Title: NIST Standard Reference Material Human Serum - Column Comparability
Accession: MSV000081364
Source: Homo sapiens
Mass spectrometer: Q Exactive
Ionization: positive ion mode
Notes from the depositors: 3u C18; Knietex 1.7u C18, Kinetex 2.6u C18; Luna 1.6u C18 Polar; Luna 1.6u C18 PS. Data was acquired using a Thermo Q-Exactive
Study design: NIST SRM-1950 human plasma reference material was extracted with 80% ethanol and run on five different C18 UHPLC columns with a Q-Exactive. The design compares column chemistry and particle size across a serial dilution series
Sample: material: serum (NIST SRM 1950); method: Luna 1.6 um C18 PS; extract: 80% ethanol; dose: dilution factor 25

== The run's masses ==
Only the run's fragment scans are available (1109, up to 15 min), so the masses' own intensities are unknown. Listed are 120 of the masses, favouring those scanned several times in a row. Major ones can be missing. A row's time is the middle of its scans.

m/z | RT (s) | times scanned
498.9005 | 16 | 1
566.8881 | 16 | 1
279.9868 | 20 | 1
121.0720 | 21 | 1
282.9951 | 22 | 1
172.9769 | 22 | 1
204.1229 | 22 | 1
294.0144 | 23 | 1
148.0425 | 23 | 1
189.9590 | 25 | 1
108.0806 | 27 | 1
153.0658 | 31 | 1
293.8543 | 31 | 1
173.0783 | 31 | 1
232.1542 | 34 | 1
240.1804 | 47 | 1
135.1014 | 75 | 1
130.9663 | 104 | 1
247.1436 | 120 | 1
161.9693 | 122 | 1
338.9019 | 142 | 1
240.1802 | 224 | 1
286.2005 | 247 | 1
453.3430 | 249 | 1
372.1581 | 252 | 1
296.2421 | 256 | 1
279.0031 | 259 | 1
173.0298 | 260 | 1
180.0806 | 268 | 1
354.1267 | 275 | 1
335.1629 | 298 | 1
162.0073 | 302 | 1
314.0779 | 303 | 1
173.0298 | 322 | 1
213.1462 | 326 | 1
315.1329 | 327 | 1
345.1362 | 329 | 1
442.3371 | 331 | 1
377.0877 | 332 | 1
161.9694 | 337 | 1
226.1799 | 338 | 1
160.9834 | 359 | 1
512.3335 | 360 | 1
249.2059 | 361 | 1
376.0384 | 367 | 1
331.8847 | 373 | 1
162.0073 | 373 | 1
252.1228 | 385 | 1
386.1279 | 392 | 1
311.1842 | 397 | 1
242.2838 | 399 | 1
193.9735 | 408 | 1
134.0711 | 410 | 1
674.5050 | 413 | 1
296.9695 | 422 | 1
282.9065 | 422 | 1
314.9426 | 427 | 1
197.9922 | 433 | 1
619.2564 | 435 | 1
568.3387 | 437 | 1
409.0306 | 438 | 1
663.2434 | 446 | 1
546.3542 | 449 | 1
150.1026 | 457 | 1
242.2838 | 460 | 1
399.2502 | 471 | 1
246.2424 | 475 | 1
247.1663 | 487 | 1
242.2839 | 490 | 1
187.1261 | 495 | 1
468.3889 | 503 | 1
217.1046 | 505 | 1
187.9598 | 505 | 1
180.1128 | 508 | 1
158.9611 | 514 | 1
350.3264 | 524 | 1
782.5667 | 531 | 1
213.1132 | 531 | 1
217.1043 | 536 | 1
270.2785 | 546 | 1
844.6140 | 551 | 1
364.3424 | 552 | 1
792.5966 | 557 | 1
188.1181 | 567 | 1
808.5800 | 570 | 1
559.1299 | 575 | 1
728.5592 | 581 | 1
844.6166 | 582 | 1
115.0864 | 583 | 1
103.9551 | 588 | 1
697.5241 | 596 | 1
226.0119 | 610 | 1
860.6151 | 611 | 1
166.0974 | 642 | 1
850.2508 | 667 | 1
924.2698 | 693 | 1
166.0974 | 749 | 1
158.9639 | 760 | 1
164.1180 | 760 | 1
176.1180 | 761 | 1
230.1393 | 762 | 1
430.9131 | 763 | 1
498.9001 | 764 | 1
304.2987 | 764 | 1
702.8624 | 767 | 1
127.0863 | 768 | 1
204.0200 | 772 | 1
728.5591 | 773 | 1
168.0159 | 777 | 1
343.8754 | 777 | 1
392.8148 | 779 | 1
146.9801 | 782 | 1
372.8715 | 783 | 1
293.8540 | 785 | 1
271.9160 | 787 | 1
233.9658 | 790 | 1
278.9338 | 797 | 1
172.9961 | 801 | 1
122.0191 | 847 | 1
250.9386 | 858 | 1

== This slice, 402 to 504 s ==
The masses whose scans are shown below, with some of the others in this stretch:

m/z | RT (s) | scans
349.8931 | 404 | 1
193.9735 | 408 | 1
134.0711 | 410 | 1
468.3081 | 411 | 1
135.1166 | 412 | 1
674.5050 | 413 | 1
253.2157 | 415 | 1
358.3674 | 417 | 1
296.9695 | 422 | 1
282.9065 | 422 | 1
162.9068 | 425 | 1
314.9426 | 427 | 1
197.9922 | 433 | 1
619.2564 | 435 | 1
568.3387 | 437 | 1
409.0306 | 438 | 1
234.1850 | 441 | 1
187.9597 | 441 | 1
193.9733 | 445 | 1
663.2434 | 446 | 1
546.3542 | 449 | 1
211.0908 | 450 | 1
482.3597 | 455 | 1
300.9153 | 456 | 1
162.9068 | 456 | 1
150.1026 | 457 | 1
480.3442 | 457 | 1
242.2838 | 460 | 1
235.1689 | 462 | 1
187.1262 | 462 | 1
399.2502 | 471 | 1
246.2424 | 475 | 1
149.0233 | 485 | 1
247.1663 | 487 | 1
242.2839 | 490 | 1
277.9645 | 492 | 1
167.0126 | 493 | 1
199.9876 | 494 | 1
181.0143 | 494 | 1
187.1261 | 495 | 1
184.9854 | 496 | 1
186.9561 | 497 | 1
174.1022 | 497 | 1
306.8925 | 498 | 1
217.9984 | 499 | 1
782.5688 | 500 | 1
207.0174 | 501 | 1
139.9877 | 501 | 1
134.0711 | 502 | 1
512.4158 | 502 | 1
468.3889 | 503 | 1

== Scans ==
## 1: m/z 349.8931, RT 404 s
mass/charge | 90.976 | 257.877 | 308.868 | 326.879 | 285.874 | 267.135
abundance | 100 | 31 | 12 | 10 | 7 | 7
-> Reads as inorganic or metal-containing ion.

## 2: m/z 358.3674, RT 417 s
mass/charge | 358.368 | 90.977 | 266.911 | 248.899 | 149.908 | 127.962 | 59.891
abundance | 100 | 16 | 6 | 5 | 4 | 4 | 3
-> Best ion formula, uncertain: C22H48NO2+.

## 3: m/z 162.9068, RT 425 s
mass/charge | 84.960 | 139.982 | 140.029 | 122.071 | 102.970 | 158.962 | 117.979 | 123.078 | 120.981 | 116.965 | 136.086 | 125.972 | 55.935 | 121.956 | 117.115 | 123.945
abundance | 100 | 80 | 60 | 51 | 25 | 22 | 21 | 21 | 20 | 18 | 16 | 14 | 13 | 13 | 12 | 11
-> Reads as inorganic or metal-containing ion.

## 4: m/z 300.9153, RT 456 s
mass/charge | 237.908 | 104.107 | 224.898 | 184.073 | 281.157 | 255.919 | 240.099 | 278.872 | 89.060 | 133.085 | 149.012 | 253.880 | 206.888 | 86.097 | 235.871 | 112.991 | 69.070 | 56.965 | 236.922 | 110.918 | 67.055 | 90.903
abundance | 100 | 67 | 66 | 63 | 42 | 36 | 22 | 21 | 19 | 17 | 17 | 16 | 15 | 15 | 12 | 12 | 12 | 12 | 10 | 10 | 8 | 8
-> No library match. Formula: undetermined.

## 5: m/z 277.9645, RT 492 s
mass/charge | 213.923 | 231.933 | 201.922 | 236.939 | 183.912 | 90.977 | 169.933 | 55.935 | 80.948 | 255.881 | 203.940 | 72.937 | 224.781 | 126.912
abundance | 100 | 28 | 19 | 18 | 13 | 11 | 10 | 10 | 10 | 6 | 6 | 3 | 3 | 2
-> Reads as inorganic or metal-containing ion.

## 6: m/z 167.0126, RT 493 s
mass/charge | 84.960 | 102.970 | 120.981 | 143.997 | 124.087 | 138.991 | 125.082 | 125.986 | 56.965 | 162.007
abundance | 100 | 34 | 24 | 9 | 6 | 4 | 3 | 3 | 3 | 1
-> Reads as inorganic or metal-containing ion.

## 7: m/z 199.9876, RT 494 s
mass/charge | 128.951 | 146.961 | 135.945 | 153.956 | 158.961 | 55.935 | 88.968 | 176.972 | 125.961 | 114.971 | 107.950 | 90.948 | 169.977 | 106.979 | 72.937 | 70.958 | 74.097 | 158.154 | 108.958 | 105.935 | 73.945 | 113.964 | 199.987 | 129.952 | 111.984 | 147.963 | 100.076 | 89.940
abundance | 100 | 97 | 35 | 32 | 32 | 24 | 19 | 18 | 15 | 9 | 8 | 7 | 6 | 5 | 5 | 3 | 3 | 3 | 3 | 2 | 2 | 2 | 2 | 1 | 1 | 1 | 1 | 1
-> Reads as inorganic or metal-containing ion.

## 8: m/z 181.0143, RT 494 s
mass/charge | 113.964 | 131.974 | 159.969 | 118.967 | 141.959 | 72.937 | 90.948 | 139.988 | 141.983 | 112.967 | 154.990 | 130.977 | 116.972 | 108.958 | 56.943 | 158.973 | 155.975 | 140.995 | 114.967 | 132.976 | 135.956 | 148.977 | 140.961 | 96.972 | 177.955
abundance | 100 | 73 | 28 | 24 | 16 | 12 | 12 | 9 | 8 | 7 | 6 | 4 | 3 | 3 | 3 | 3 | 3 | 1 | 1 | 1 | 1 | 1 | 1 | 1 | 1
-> Reads as inorganic or metal-containing ion.

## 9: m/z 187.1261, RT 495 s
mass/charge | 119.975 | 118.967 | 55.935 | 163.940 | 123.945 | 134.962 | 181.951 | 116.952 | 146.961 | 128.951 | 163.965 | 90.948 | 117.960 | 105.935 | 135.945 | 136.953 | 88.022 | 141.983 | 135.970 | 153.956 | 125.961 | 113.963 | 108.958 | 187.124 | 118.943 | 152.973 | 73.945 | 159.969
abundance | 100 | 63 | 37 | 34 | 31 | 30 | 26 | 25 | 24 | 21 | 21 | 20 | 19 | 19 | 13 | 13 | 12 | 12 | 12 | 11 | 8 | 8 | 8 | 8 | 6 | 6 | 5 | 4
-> Reads as inorganic or metal-containing ion.

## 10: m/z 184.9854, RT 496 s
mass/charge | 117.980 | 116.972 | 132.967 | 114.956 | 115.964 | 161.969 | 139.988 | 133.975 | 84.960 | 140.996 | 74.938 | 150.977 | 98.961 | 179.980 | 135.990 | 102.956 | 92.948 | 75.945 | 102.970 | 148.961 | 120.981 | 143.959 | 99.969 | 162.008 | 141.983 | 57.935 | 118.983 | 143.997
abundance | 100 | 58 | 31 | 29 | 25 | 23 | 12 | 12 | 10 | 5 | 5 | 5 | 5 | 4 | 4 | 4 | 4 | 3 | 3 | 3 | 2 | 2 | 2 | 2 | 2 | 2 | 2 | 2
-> Reads as inorganic or metal-containing ion.

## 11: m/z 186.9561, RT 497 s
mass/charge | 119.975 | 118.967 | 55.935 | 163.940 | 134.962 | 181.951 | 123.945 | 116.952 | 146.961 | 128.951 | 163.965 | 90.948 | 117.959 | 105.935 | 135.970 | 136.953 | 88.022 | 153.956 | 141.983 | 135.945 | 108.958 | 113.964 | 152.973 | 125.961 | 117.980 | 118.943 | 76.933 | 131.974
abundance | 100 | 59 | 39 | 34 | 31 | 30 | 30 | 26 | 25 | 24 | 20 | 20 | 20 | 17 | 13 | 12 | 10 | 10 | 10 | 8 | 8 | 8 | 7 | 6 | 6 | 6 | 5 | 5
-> Reads as inorganic or metal-containing ion.

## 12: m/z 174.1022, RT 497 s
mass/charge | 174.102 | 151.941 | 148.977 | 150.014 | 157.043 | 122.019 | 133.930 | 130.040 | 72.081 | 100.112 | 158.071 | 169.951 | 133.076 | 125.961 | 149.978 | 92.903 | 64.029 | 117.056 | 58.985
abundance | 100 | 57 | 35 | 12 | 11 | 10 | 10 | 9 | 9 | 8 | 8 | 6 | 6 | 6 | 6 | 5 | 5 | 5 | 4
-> Best ion formula, uncertain: C10H12N3+. The call may need more than this one scan.

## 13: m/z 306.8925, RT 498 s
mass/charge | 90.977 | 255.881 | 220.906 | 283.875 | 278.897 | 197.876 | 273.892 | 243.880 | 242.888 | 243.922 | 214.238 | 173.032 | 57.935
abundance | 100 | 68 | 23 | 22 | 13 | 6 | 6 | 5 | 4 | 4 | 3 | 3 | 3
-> Reads as inorganic or metal-containing ion.

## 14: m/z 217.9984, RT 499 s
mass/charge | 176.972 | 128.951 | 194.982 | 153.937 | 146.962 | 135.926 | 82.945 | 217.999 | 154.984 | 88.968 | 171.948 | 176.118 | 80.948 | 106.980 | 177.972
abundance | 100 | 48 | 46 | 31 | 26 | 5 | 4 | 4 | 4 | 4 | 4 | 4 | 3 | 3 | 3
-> Reads as inorganic or metal-containing ion.

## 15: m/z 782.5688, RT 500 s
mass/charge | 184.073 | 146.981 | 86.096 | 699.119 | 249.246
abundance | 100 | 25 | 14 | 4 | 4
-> Best ion formula, uncertain: C42H82NNaO8P+. Class: Glycerophospholipids. This scan alone may not settle the call.
Annotated peaks: 86.096: C5H12N+; 146.981: C2H5NaO4P+

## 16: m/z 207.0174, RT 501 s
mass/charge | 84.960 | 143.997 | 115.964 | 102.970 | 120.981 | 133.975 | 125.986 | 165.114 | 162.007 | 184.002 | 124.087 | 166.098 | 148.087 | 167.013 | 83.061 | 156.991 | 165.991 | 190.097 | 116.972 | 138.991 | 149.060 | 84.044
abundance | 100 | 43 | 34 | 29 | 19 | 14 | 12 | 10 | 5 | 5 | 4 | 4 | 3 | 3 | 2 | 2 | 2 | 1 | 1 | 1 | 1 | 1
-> Reads as inorganic or metal-containing ion.

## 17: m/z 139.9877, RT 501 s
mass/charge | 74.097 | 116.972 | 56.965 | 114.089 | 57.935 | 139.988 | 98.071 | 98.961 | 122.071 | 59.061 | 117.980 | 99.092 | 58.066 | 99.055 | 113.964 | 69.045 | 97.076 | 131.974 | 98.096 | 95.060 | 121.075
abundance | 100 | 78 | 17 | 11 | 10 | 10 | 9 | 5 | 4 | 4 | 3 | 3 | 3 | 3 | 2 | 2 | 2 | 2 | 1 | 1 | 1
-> Reads as inorganic or metal-containing ion.

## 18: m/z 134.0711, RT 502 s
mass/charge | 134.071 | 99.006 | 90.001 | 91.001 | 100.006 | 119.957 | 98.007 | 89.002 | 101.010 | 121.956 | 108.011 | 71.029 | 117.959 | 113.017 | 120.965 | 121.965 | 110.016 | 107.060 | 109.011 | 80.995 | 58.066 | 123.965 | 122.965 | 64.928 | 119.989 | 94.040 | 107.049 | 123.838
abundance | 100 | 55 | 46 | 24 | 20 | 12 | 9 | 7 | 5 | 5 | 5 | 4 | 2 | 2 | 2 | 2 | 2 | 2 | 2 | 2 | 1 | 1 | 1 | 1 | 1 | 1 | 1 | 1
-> The ion is C7H8N3+. This scan alone may not settle the call. Much of the strong signal is not assigned to this ion.

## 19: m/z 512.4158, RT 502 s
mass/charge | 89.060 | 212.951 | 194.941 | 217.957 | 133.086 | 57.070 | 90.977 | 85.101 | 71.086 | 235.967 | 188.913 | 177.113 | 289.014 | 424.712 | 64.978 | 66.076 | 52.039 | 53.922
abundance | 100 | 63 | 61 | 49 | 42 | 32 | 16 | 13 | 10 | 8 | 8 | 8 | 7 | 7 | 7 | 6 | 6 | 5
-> [M+NH4]+ of C26H54O8; a weak lead is Dodecylheptaglycol, CCCCCCCCCCCCOCCOCCOCCOCCOCCOCCOCCO or something close to it. Class: Organooxygen compounds.
Annotated peaks: 57.070: C4H9+; 71.086: C5H11+; 85.101: C6H13+; 89.060: C4H9O2+; 133.086: C6H13O3+; 177.113: C8H17O4+

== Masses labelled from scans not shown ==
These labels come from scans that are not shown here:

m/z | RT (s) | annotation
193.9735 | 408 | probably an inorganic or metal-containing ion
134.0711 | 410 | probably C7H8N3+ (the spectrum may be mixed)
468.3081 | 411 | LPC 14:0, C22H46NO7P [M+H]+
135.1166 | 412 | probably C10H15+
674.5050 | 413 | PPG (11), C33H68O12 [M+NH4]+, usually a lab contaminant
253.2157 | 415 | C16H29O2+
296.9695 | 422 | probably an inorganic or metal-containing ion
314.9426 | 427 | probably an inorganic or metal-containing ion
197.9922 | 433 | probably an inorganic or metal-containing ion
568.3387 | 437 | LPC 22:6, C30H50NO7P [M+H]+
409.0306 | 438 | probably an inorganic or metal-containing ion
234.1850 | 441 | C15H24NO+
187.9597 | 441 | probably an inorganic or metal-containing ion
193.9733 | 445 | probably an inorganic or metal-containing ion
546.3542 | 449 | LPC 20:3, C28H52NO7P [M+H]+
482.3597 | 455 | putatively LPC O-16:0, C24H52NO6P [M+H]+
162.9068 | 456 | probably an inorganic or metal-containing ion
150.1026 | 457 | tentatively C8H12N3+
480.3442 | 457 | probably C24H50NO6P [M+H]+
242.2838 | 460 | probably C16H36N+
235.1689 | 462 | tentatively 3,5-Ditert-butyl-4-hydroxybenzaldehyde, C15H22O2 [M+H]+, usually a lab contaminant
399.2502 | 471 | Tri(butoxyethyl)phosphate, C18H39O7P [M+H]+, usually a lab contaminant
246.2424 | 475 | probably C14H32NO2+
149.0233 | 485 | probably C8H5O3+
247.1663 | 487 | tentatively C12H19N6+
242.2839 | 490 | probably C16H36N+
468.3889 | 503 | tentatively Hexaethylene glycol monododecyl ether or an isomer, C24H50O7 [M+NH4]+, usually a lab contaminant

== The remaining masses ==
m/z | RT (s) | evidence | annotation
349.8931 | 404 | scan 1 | probably an inorganic or metal-containing ion
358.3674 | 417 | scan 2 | tentatively C22H48NO2+
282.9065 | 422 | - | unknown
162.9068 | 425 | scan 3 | probably an inorganic or metal-containing ion
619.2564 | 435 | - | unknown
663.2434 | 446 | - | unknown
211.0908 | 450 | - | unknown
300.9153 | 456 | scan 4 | unknown
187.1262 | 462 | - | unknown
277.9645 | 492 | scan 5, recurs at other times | probably an inorganic or metal-containing ion (perhaps background, or a peak's tail)
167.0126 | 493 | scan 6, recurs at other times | probably an inorganic or metal-containing ion (perhaps background, or a peak's tail)
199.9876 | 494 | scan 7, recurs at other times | probably an inorganic or metal-containing ion (perhaps background, or a peak's tail)
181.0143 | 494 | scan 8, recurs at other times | probably an inorganic or metal-containing ion (perhaps background, or a peak's tail)
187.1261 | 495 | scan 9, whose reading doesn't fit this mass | unknown
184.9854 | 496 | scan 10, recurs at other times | probably an inorganic or metal-containing ion (perhaps background, or a peak's tail)
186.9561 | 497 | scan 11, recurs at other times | probably an inorganic or metal-containing ion (perhaps background, or a peak's tail)
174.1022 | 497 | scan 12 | tentatively C10H12N3+
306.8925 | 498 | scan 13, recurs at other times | probably an inorganic or metal-containing ion (perhaps background, or a peak's tail)
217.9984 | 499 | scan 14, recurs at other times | probably an inorganic or metal-containing ion (perhaps background, or a peak's tail)
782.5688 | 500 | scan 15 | tentatively C42H82NNaO8P+
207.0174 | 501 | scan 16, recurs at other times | probably an inorganic or metal-containing ion (perhaps background, or a peak's tail)
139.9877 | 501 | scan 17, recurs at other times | probably an inorganic or metal-containing ion (perhaps background, or a peak's tail)
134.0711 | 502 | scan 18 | probably C7H8N3+ (the spectrum may be mixed)
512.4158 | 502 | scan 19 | tentatively Dodecylheptaglycol or an isomer, C26H54O8 [M+NH4]+, usually a lab contaminant